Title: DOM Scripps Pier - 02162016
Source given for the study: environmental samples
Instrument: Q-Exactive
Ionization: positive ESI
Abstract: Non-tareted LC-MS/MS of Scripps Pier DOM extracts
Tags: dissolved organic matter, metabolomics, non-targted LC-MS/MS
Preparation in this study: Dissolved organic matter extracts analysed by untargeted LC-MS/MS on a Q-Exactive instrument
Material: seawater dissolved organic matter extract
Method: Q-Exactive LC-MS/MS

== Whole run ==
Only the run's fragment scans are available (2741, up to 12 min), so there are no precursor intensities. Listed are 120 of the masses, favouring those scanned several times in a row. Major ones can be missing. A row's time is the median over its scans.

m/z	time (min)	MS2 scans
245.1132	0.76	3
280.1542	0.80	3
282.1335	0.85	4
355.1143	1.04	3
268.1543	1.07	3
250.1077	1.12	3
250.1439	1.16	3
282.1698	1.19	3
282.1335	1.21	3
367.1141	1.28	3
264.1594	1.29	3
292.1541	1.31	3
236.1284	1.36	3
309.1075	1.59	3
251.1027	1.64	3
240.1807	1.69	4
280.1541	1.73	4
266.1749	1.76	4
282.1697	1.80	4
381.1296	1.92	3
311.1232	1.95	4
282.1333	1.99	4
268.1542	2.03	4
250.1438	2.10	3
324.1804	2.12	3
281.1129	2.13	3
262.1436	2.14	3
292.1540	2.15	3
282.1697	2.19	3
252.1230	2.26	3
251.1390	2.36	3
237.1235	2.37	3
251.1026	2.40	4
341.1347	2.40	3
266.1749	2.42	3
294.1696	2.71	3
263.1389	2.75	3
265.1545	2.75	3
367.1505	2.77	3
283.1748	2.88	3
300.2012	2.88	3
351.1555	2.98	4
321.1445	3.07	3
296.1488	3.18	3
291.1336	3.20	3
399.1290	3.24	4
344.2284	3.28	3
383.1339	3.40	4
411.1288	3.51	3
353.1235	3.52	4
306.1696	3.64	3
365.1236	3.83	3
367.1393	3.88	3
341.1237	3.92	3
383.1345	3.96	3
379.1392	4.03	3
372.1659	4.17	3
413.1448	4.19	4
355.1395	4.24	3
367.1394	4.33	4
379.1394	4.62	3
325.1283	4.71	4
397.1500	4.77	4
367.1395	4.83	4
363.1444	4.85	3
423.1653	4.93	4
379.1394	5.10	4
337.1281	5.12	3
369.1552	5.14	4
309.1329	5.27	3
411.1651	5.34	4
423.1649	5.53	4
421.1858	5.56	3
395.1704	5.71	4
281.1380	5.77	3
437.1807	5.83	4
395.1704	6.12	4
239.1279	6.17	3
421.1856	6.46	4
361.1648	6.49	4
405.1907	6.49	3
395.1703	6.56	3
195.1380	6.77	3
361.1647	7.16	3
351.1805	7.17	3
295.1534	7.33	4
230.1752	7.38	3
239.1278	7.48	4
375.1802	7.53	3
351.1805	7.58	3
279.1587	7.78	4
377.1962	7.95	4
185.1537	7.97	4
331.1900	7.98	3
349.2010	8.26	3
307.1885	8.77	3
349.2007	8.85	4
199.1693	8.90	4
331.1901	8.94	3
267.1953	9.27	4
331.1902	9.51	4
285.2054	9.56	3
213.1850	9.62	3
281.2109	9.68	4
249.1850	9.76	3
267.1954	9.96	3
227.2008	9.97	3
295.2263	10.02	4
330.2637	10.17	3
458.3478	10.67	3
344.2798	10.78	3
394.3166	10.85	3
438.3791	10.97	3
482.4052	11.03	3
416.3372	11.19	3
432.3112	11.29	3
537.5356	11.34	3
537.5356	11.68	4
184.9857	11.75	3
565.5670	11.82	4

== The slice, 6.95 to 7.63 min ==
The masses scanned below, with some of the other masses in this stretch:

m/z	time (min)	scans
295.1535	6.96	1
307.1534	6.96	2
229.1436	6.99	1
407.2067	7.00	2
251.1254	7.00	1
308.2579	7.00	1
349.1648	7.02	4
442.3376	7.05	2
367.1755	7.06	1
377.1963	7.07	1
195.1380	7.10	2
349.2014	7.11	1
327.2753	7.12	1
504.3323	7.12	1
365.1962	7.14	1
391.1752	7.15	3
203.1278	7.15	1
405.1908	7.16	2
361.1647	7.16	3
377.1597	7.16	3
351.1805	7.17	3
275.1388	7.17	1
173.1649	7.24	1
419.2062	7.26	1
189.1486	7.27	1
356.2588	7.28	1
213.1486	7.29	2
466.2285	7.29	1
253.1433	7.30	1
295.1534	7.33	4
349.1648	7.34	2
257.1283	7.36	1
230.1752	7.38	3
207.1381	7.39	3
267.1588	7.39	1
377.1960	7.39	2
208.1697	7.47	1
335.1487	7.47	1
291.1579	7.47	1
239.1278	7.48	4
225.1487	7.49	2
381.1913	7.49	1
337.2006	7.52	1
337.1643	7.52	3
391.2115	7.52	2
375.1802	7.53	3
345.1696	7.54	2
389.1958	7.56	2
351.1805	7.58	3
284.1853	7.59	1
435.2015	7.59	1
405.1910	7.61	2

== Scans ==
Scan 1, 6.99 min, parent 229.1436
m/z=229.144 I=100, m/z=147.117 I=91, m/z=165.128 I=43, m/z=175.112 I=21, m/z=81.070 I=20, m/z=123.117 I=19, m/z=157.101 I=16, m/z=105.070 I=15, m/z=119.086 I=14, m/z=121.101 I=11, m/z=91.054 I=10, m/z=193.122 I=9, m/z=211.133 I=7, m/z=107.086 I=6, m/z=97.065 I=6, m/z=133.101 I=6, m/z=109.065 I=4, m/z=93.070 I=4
Level 3: C12H20O4 | [M+H]+ | FA 12:2;O2 or isomer. The places of the oxygens and of any double bond are not determined.
Assigned peaks: 229.144 C12H21O4+ precursor | 193.122 C12H17O2+ (loss of 2 H2O) | 175.112 C12H15O+ (loss of 3 H2O) | 165.128 C11H17O+ (loss of CH2O2 + H2O) | 157.101 C12H13+ | 147.117 C11H15+ | 133.101 C10H13+ | 123.117 C9H15+ | 121.101 C9H13+ | 119.086 C9H11+ | 109.065 C7H9O+ | 107.086 C8H11+ | 105.070 C8H9+ | 97.065 C6H9O+ | 93.070 C7H9+ | 91.054 C7H7+ | 81.070 C6H9+

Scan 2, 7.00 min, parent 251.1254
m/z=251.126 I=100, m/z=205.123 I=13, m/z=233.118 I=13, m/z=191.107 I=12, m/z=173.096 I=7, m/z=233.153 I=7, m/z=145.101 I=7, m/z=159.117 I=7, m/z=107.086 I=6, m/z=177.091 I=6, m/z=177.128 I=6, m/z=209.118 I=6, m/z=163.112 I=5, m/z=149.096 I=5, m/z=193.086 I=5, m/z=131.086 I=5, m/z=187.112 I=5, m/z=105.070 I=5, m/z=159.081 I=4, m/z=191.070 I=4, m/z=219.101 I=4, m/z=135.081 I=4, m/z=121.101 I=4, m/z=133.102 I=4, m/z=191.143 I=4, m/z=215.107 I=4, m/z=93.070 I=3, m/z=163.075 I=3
Comes out with scan 1, and the two masses fit one molecule, C12H20O4, as [M+H]+ there and [M+Na]+ here. That would make the ion C12H20NaO4+.
Assigned peaks: 251.126 C12H20NaO4+ precursor | 209.118 C12H17O3+ | 191.107 C12H15O2+ | 177.128 C12H17O+ | 177.091 C11H13O2+ | 173.096 C12H13O+ | 163.112 C11H15O+ | 163.075 C10H11O2+ | 159.117 C12H15+ | 159.081 C11H11O+ | 149.096 C10H13O+ | 145.101 C11H13+ | 135.081 C9H11O+ | 133.102 C10H13+ | 131.086 C10H11+ | 121.101 C9H13+ | 107.086 C8H11+ | 105.070 C8H9+ | 93.070 C7H9+

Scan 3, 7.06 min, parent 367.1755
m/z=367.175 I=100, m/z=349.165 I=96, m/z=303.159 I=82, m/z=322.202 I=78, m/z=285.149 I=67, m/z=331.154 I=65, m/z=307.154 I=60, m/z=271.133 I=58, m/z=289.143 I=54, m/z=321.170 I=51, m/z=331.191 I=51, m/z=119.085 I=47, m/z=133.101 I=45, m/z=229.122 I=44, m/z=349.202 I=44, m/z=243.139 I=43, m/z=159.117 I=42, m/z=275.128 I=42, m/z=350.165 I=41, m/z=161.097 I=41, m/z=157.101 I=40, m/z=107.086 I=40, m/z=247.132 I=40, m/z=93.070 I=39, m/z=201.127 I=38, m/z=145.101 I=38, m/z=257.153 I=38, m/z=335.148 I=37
Likely formula C19H26O7 ([M+H]+, ion C19H27O7+). (p = 0.83).
Assigned peaks: 367.175 C19H27O7+ precursor | 349.165 C19H25O6+ (loss of H2O) | 335.148 C18H23O6+ (loss of CH4O) | 331.154 C19H23O5+ (loss of 2 H2O) | 321.170 C18H25O5+ (loss of CH2O2) | 307.154 C17H23O5+ (loss of C2H4O2) | 303.159 C18H23O4+ (loss of CH2O2 + H2O) | 289.143 C17H21O4+ (loss of C2H6O3) | 285.149 C18H21O3+ | 275.128 C16H19O4+ (loss of C3H8O3) | 271.133 C17H19O3+ | 257.153 C17H21O2+ | 243.139 C16H19O2+ | 229.122 C15H17O2+ | 201.127 C14H17O+ | 161.097 C11H13O+ | 159.117 C12H15+ | 157.101 C12H13+ | 145.101 C11H13+ | 133.101 C10H13+ | 119.085 C9H11+ | 107.086 C8H11+ | 93.070 C7H9+
Structure candidates for C19H26O7 [M+H]+, most likely first: Longilactone, CC1=CC(=O)C(O)C2(C)C1C(O)C1OC(=O)C3C(C)C(O)C(O)C2C13C 15% | none of these 85%

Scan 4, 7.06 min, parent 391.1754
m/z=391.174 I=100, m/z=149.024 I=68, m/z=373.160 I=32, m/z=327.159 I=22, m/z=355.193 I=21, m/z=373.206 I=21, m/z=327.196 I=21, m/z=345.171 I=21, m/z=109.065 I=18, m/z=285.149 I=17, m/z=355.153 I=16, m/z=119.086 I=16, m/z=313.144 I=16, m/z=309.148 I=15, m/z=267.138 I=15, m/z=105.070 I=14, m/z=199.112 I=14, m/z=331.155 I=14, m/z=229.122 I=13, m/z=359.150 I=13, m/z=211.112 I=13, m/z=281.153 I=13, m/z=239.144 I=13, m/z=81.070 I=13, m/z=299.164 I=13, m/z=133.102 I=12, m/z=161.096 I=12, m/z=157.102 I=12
Tentatively Salvinorin B, COC(=O)C1CC(O)C(=O)C2C1(C)CCC1C(=O)OC(c3ccoc3)CC12C (C21H26O7, [M+H]+). (p = 0.67).
Assigned peaks: 391.174 C21H27O7+ precursor | 359.150 C20H23O6+ (loss of CH4O) | 345.171 C20H25O5+ (loss of CH2O2) | 331.155 C19H23O5+ (loss of C2H4O2) | 327.159 C20H23O4+ (loss of CH2O2 + H2O) | 313.144 C19H21O4+ (loss of C2H6O3) | 309.148 C20H21O3+ | 299.164 C19H23O3+ (loss of C2H4O4) | 285.149 C18H21O3+ | 281.153 C19H21O2+ | 267.138 C18H19O2+ | 239.144 C17H19O+ | 229.122 C15H17O2+ | 211.112 C15H15O+ | 199.112 C14H15O+ | 161.096 C11H13O+ | 157.102 C12H13+ | 149.024 C8H5O3+ | 133.102 C10H13+ | 119.086 C9H11+ | 109.065 C7H9O+ | 105.070 C8H9+ | 81.070 C6H9+
Structure candidates for C21H26O7 [M+H]+, most likely first: Salvinorin B, COC(=O)C1CC(O)C(=O)C2C1(C)CCC1C(=O)OC(c3ccoc3)CC12C 67% | none of these 33%

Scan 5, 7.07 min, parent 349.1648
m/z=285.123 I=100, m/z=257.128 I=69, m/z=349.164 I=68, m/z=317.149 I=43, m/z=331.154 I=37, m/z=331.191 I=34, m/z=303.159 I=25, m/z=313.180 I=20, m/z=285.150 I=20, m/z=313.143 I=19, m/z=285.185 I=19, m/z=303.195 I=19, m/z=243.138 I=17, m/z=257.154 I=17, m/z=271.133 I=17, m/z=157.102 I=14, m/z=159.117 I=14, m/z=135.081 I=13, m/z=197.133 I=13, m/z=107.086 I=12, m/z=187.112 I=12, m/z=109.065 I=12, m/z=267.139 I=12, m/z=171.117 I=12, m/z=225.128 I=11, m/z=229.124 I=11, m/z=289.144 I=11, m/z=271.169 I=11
Likely formula C19H24O6 ([M+H]+, ion C19H25O6+). (p = 0.81).
Assigned peaks: 349.164 C19H25O6+ precursor | 331.154 C19H23O5+ (loss of H2O) | 313.143 C19H21O4+ (loss of 2 H2O) | 303.159 C18H23O4+ (loss of CH2O2) | 289.144 C17H21O4+ (loss of C2H4O2) | 285.150 C18H21O3+ (loss of CH2O2 + H2O) | 271.169 C18H23O2+ (loss of CH2O4) | 271.133 C17H19O3+ (loss of C2H6O3) | 267.139 C18H19O2+ | 257.154 C17H21O2+ (loss of C2H4O4) | 243.138 C16H19O2+ | 229.124 C15H17O2+ | 225.128 C16H17O+ | 197.133 C15H17+ | 187.112 C13H15O+ | 171.117 C13H15+ | 159.117 C12H15+ | 157.102 C12H13+ | 135.081 C9H11O+ | 109.065 C7H9O+ | 107.086 C8H11+

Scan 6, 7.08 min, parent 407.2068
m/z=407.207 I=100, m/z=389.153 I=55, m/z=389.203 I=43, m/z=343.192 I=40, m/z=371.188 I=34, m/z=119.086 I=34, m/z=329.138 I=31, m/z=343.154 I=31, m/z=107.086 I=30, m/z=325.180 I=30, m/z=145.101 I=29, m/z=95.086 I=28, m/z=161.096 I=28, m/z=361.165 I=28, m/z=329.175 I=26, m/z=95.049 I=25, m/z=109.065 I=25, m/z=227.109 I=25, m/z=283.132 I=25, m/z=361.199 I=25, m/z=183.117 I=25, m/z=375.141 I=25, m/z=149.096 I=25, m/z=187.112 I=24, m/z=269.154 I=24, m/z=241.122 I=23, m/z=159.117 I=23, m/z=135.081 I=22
Likely formula C22H30O7 ([M+H]+, ion C22H31O7+). (p = 0.89).
Assigned peaks: 407.207 C22H31O7+ precursor | 361.165 C20H25O6+ (loss of C2H6O) | 343.192 C21H27O4+ (loss of CH2O2 + H2O) | 343.154 C20H23O5+ | 329.175 C20H25O4+ (loss of C2H6O3) | 329.138 C19H21O5+ | 325.180 C21H25O3+ | 269.154 C18H21O2+ | 241.122 C16H17O2+ | 187.112 C13H15O+ | 183.117 C14H15+ | 161.096 C11H13O+ | 159.117 C12H15+ | 149.096 C10H13O+ | 145.101 C11H13+ | 135.081 C9H11O+ | 119.086 C9H11+ | 109.065 C7H9O+ | 107.086 C8H11+ | 95.086 C7H11+ | 95.049 C6H7O+

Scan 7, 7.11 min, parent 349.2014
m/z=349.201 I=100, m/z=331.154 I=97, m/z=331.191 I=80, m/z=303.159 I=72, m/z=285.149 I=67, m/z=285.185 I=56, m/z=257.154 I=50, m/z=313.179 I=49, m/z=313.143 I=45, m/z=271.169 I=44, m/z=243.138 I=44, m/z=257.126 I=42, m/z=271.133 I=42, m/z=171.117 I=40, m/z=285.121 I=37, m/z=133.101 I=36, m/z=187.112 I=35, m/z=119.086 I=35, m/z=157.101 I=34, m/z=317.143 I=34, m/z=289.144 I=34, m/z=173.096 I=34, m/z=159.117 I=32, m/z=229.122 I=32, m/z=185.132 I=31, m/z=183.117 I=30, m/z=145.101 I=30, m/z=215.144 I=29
Likely formula C20H28O5 ([M+H]+, ion C20H29O5+). (p = 0.86).
Assigned peaks: 349.201 C20H29O5+ precursor | 331.191 C20H27O4+ (loss of H2O) | 313.179 C20H25O3+ (loss of 2 H2O) | 303.159 C18H23O4+ (loss of C2H6O) | 289.144 C17H21O4+ (loss of C3H8O) | 285.185 C19H25O2+ (loss of CH2O2 + H2O) | 285.149 C18H21O3+ | 271.169 C18H23O2+ (loss of C2H6O3) | 271.133 C17H19O3+ | 257.154 C17H21O2+ (loss of C3H8O3) | 243.138 C16H19O2+ | 229.122 C15H17O2+ | 215.144 C15H19O+ | 187.112 C13H15O+ | 185.132 C14H17+ | 183.117 C14H15+ | 173.096 C12H13O+ | 171.117 C13H15+ | 159.117 C12H15+ | 157.101 C12H13+ | 145.101 C11H13+ | 133.101 C10H13+ | 119.086 C9H11+

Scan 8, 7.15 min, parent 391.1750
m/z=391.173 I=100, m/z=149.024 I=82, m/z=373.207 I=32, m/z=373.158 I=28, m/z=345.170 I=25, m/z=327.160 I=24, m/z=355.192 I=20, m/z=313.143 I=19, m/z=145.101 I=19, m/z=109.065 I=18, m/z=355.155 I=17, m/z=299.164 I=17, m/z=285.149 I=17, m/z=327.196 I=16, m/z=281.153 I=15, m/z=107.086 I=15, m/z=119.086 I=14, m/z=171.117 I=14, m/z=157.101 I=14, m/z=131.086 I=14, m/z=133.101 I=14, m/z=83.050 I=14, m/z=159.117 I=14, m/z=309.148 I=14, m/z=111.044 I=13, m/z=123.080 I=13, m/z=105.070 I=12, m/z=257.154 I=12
Likely formula C21H26O7 ([M+H]+, ion C21H27O7+). (p = 0.77).
Assigned peaks: 391.173 C21H27O7+ precursor | 355.155 C21H23O5+ (loss of 2 H2O) | 345.170 C20H25O5+ (loss of CH2O2) | 327.160 C20H23O4+ (loss of CH2O2 + H2O) | 313.143 C19H21O4+ (loss of C2H6O3) | 309.148 C20H21O3+ | 299.164 C19H23O3+ (loss of C2H4O4) | 285.149 C18H21O3+ | 281.153 C19H21O2+ | 257.154 C17H21O2+ | 171.117 C13H15+ | 159.117 C12H15+ | 157.101 C12H13+ | 149.024 C8H5O3+ | 145.101 C11H13+ | 133.101 C10H13+ | 131.086 C10H11+ | 123.080 C8H11O+ | 119.086 C9H11+ | 111.044 C6H7O2+ | 109.065 C7H9O+ | 107.086 C8H11+ | 105.070 C8H9+ | 83.050 C5H7O+
Structure candidates for C21H26O7 [M+H]+, most likely first: Salvinorin B, COC(=O)C1CC(O)C(=O)C2C1(C)CCC1C(=O)OC(c3ccoc3)CC12C 17% | none of these 83%

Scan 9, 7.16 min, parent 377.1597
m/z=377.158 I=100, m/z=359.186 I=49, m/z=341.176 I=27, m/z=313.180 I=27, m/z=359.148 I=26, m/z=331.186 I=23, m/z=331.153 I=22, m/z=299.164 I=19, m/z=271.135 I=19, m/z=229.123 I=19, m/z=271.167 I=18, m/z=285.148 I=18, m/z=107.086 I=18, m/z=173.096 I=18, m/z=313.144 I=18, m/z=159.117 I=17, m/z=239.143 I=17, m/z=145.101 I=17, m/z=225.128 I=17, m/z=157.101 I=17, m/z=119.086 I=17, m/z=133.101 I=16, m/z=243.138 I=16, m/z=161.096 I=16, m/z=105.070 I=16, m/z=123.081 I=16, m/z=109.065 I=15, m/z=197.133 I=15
Mass differences fit CH2O2 + H2O to 313.144. Fragments with one fitting formula: 159.117 C12H15+, 157.101 C12H13+, 145.101 C11H13+, 133.101 C10H13+, 123.081 C8H11O+, 119.086 C9H11+, 109.065 C7H9O+, 107.086 C8H11+, 105.070 C8H9+. Formula: undetermined. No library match.

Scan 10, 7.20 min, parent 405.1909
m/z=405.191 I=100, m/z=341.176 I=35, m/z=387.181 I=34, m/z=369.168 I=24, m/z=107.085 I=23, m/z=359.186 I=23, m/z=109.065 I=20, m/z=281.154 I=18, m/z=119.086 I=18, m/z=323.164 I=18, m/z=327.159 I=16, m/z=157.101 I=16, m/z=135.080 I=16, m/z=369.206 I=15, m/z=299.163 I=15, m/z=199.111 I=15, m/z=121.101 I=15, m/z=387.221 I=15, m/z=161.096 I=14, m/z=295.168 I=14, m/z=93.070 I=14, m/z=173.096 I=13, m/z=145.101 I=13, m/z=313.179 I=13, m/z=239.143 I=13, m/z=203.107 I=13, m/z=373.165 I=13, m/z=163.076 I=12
Likely formula C22H28O7 ([M+H]+, ion C22H29O7+). (p = 0.87).
Assigned peaks: 405.191 C22H29O7+ precursor | 387.181 C22H27O6+ (loss of H2O) | 373.165 C21H25O6+ (loss of CH4O) | 359.186 C21H27O5+ (loss of CH2O2) | 341.176 C21H25O4+ (loss of CH2O2 + H2O) | 327.159 C20H23O4+ (loss of C2H6O3) | 323.164 C21H23O3+ | 313.179 C20H25O3+ (loss of C2H4O4) | 281.154 C19H21O2+ | 239.143 C17H19O+ | 203.107 C13H15O2+ | 199.111 C14H15O+ | 173.096 C12H13O+ | 163.076 C10H11O2+ | 161.096 C11H13O+ | 157.101 C12H13+ | 145.101 C11H13+ | 135.080 C9H11O+ | 121.101 C9H13+ | 119.086 C9H11+ | 109.065 C7H9O+ | 107.085 C8H11+ | 93.070 C7H9+

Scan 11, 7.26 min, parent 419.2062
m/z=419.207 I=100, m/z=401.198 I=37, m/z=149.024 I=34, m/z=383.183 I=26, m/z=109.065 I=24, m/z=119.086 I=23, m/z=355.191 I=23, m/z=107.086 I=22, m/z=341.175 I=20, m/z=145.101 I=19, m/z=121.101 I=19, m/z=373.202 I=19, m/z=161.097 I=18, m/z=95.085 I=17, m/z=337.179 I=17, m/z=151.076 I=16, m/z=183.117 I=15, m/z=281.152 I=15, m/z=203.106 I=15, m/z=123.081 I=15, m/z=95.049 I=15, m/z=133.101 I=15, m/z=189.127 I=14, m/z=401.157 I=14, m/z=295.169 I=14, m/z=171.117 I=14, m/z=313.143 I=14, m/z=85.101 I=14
Likely formula C23H30O7 ([M+H]+, ion C23H31O7+). (p = 0.71).
Assigned peaks: 419.207 C23H31O7+ precursor | 373.202 C22H29O5+ (loss of CH2O2) | 355.191 C22H27O4+ (loss of CH2O2 + H2O) | 341.175 C21H25O4+ (loss of C2H6O3) | 337.179 C22H25O3+ | 313.143 C19H21O4+ | 295.169 C20H23O2+ | 203.106 C13H15O2+ | 189.127 C13H17O+ | 183.117 C14H15+ | 171.117 C13H15+ | 161.097 C11H13O+ | 151.076 C9H11O2+ | 149.024 C8H5O3+ | 145.101 C11H13+ | 133.101 C10H13+ | 123.081 C8H11O+ | 121.101 C9H13+ | 119.086 C9H11+ | 109.065 C7H9O+ | 107.086 C8H11+ | 95.085 C7H11+ | 95.049 C6H7O+ | 85.101 C6H13+

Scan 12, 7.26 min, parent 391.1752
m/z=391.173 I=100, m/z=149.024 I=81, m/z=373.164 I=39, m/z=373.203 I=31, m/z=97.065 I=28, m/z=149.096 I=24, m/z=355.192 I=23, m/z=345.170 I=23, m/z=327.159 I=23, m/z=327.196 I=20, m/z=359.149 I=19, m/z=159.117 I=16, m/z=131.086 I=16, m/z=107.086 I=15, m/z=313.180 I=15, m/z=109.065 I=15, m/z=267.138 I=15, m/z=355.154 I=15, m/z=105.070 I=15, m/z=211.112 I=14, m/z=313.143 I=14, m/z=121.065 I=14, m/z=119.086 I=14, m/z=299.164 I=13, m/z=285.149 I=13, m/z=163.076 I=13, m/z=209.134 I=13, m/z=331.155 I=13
Likely formula C21H26O7 ([M+H]+, ion C21H27O7+). (p = 0.77).
Assigned peaks: 391.173 C21H27O7+ precursor | 373.164 C21H25O6+ (loss of H2O) | 359.149 C20H23O6+ (loss of CH4O) | 355.154 C21H23O5+ (loss of 2 H2O) | 345.170 C20H25O5+ (loss of CH2O2) | 331.155 C19H23O5+ (loss of C2H4O2) | 327.159 C20H23O4+ (loss of CH2O2 + H2O) | 313.180 C20H25O3+ (loss of CH2O4) | 313.143 C19H21O4+ (loss of C2H6O3) | 299.164 C19H23O3+ (loss of C2H4O4) | 285.149 C18H21O3+ | 267.138 C18H19O2+ | 211.112 C15H15O+ | 163.076 C10H11O2+ | 159.117 C12H15+ | 149.096 C10H13O+ | 149.024 C8H5O3+ | 131.086 C10H11+ | 121.065 C8H9O+ | 119.086 C9H11+ | 109.065 C7H9O+ | 107.086 C8H11+ | 105.070 C8H9+ | 97.065 C6H9O+

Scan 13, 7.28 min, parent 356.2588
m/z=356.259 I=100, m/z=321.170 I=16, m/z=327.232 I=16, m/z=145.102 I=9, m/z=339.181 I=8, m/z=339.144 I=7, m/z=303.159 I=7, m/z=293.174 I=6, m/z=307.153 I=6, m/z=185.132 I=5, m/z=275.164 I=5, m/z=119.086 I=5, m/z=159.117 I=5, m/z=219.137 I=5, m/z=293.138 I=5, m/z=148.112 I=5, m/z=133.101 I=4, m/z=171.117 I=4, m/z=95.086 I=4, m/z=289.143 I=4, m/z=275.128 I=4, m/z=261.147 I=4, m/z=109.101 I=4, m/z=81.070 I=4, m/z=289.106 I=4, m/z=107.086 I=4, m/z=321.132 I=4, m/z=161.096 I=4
Fragments with one fitting formula: 171.117 C13H15+, 159.117 C12H15+, 148.112 C10H14N+, 145.102 C11H13+, 133.101 C10H13+, 119.086 C9H11+, 109.101 C8H13+, 107.086 C8H11+, 95.086 C7H11+, 81.070 C6H9+. Formula: undetermined. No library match.

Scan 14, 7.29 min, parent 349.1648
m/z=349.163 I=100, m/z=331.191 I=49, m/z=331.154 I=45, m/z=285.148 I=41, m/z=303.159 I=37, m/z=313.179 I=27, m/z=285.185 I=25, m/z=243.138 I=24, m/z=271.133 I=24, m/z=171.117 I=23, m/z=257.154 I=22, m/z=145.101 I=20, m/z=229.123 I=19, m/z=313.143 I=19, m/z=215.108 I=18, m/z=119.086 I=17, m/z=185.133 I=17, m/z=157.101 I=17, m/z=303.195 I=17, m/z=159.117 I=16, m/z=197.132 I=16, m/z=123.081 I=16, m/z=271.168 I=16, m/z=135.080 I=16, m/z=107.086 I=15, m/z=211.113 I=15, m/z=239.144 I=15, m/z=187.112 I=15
Likely formula C19H24O6 ([M+H]+, ion C19H25O6+). (p = 0.88).
Assigned peaks: 349.163 C19H25O6+ precursor | 331.154 C19H23O5+ (loss of H2O) | 313.143 C19H21O4+ (loss of 2 H2O) | 303.159 C18H23O4+ (loss of CH2O2) | 285.148 C18H21O3+ (loss of CH2O2 + H2O) | 271.133 C17H19O3+ (loss of C2H6O3) | 257.154 C17H21O2+ (loss of C2H4O4) | 243.138 C16H19O2+ | 239.144 C17H19O+ | 229.123 C15H17O2+ | 215.108 C14H15O2+ | 211.113 C15H15O+ | 197.132 C15H17+ | 187.112 C13H15O+ | 185.133 C14H17+ | 171.117 C13H15+ | 159.117 C12H15+ | 157.101 C12H13+ | 145.101 C11H13+ | 135.080 C9H11O+ | 123.081 C8H11O+ | 119.086 C9H11+ | 107.086 C8H11+

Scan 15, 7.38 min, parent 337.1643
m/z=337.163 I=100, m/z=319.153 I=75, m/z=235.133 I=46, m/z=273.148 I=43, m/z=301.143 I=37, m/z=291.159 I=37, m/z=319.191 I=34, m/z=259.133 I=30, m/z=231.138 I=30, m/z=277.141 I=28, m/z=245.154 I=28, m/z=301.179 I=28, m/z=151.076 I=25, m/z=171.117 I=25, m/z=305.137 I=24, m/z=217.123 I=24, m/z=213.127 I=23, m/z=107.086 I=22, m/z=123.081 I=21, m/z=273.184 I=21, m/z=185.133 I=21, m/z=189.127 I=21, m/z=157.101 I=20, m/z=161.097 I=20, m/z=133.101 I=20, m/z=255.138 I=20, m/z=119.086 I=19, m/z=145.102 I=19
Mass differences fit H2O to 319.153, 2 H2O to 301.143, CH2O2 to 291.159, CH2O2 + H2O to 273.148. Fragments with one fitting formula: 171.117 C13H15+, 157.101 C12H13+, 145.102 C11H13+, 133.101 C10H13+, 123.081 C8H11O+, 119.086 C9H11+, 107.086 C8H11+. Formula: undetermined. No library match.

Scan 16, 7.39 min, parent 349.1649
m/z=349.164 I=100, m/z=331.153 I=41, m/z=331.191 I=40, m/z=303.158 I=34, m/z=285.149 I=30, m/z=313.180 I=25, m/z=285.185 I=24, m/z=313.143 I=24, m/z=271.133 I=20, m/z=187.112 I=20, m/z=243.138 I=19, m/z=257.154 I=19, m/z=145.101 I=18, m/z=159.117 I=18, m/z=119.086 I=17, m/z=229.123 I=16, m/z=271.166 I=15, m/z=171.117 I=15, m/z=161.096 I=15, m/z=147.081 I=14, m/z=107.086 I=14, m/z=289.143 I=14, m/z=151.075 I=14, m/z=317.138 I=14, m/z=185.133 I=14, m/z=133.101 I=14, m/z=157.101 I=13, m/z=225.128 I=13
Likely formula C19H24O6 ([M+H]+, ion C19H25O6+). (p = 0.87).
Assigned peaks: 349.164 C19H25O6+ precursor | 331.153 C19H23O5+ (loss of H2O) | 317.138 C18H21O5+ (loss of CH4O) | 303.158 C18H23O4+ (loss of CH2O2) | 289.143 C17H21O4+ (loss of C2H4O2) | 285.149 C18H21O3+ (loss of CH2O2 + H2O) | 271.133 C17H19O3+ (loss of C2H6O3) | 257.154 C17H21O2+ (loss of C2H4O4) | 243.138 C16H19O2+ | 229.123 C15H17O2+ | 225.128 C16H17O+ | 187.112 C13H15O+ | 185.133 C14H17+ | 171.117 C13H15+ | 161.096 C11H13O+ | 159.117 C12H15+ | 157.101 C12H13+ | 151.075 C9H11O2+ | 147.081 C10H11O+ | 145.101 C11H13+ | 133.101 C10H13+ | 119.086 C9H11+ | 107.086 C8H11+

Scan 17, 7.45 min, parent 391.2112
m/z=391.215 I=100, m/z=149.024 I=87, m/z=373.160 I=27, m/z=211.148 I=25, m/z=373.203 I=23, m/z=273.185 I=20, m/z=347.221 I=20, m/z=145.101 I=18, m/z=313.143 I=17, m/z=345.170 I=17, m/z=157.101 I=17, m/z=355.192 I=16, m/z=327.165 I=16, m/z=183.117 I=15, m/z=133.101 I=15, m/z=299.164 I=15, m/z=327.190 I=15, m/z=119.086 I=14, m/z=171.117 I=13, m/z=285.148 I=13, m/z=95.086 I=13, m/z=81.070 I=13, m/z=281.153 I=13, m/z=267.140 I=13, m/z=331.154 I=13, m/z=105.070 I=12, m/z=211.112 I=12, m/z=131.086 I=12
Mass differences fit CO2 to 347.221, C2H6O to 345.170, C6H12O6 to 211.148. Fragments with one fitting formula: 171.117 C13H15+, 157.101 C12H13+, 145.101 C11H13+, 133.101 C10H13+, 131.086 C10H11+, 119.086 C9H11+, 105.070 C8H9+, 95.086 C7H11+, 81.070 C6H9+. Formula: undetermined. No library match.

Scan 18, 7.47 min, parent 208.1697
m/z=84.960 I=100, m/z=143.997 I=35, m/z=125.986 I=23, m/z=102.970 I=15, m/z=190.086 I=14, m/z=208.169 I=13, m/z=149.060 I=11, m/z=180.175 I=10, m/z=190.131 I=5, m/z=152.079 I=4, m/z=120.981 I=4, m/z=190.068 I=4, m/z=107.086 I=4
Best ion formula, uncertain: C13H22NO+. This ion alone may not settle the call. Much of the strong signal is not assigned to this ion.

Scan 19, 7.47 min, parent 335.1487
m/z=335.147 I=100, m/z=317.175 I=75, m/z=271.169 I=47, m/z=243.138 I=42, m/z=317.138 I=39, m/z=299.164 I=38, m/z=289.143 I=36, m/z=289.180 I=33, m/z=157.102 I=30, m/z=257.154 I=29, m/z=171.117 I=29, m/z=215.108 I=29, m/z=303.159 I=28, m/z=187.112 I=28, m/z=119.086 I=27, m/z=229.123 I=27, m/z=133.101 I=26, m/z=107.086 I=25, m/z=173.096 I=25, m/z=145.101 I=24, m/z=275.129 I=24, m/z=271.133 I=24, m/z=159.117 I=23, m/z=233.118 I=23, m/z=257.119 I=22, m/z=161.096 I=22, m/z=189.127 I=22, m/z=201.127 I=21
Likely formula C18H22O6 ([M+H]+, ion C18H23O6+). (p = 0.71).
Assigned peaks: 335.147 C18H23O6+ precursor | 317.138 C18H21O5+ (loss of H2O) | 289.143 C17H21O4+ (loss of CH2O2) | 275.129 C16H19O4+ (loss of C2H4O2) | 271.133 C17H19O3+ (loss of CH2O2 + H2O) | 257.154 C17H21O2+ (loss of CH2O4) | 257.119 C16H17O3+ (loss of C2H6O3) | 243.138 C16H19O2+ (loss of C2H4O4) | 233.118 C14H17O3+ | 229.123 C15H17O2+ | 201.127 C14H17O+ | 189.127 C13H17O+ | 187.112 C13H15O+ | 173.096 C12H13O+ | 171.117 C13H15+ | 161.096 C11H13O+ | 159.117 C12H15+ | 157.102 C12H13+ | 145.101 C11H13+ | 133.101 C10H13+ | 119.086 C9H11+ | 107.086 C8H11+

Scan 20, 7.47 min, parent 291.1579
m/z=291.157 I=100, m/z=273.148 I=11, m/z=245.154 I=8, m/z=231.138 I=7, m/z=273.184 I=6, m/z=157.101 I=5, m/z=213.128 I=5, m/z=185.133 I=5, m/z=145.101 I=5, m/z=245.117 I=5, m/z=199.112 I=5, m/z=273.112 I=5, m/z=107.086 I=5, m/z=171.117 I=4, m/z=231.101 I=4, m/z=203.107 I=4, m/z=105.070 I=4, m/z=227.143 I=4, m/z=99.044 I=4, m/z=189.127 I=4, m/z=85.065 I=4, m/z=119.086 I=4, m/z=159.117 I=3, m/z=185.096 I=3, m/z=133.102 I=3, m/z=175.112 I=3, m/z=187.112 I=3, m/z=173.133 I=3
Mass differences fit H2O to 273.148, CH2O2 to 245.154, C2H6O to 245.117. Fragments with one fitting formula: 173.133 C13H17+, 171.117 C13H15+, 159.117 C12H15+, 157.101 C12H13+, 145.101 C11H13+, 133.102 C10H13+, 119.086 C9H11+, 107.086 C8H11+, 105.070 C8H9+, 99.044 C5H7O2+, 85.065 C5H9O+. Formula: undetermined. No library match. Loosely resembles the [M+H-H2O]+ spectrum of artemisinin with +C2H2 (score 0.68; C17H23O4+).

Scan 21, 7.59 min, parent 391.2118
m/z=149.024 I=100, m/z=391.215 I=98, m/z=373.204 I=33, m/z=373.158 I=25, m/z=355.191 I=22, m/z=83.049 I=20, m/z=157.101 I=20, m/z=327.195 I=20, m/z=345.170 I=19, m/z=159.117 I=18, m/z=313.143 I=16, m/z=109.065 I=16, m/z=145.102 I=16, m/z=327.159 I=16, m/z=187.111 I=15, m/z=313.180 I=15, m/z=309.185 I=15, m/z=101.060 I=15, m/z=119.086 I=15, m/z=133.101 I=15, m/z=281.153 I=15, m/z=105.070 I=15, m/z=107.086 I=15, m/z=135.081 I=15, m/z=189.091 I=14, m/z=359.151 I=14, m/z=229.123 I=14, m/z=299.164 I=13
Mass differences fit 2 H2O to 355.191, C2H6O to 345.170, CH2O2 + H2O to 327.195. Fragments with one fitting formula: 159.117 C12H15+, 157.101 C12H13+, 145.102 C11H13+, 135.081 C9H11O+, 133.101 C10H13+, 119.086 C9H11+, 107.086 C8H11+, 105.070 C8H9+, 101.060 C5H9O2+, 83.049 C5H7O+. Formula: undetermined. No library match.

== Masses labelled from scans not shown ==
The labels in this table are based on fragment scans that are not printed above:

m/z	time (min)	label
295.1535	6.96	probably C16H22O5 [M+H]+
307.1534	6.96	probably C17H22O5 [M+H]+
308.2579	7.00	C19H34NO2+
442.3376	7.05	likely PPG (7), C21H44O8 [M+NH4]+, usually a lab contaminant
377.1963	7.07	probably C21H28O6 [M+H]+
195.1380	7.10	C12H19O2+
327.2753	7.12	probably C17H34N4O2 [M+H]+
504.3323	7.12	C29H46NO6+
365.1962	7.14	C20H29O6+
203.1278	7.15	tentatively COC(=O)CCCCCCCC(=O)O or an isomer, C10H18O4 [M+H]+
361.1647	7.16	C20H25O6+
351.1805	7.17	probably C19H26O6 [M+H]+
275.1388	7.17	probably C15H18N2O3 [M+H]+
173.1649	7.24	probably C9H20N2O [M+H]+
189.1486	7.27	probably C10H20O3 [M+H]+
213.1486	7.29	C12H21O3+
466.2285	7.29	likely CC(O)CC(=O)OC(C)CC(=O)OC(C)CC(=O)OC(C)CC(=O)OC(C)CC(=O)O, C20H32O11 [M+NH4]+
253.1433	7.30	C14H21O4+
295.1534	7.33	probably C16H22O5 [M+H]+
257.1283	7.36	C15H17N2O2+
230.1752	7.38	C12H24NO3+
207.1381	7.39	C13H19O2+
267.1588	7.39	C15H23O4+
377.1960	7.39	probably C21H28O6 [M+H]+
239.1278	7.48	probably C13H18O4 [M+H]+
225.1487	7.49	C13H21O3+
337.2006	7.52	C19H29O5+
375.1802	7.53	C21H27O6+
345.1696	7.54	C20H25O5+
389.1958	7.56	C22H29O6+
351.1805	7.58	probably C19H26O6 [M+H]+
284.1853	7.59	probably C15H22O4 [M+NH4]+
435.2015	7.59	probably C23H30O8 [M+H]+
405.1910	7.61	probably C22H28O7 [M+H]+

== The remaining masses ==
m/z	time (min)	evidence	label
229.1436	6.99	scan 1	tentatively FA 12:2;O2 or an isomer, C12H20O4 [M+H]+
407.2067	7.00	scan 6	probably C22H30O7 [M+H]+
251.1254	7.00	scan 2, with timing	probably [M+Na]+ of the molecule that gives 229.1436 (tentatively FA 12:2;O2 or an isomer)
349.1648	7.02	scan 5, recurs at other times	probably C19H24O6 [M+H]+ (perhaps background, or a peak's tail)
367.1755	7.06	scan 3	probably C19H26O7 [M+H]+
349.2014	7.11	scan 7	probably C20H28O5 [M+H]+
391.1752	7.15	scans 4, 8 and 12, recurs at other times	tentatively Salvinorin B, C21H26O7 [M+H]+ (perhaps background, or a peak's tail)
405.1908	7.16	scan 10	probably C22H28O7 [M+H]+
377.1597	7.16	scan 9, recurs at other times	unassigned (perhaps background, or a peak's tail)
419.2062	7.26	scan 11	probably C23H30O7 [M+H]+
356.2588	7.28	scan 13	unassigned
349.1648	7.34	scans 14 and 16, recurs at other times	probably C19H24O6 [M+H]+ (perhaps background, or a peak's tail)
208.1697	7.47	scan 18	tentatively C13H22NO+ (the spectrum may be mixed)
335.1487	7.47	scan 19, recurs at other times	probably C18H22O6 [M+H]+ (perhaps background, or a peak's tail)
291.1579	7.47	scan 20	unassigned
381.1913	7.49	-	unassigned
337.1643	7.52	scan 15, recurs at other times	unassigned (perhaps background, or a peak's tail)
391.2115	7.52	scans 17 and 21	unassigned

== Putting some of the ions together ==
- At 6.99 min, 2 masses probably come from one molecule, tentatively FA 12:2;O2 or an isomer (C12H20O4): 229.1436 [M+H]+ and 251.1254 [M+Na]+.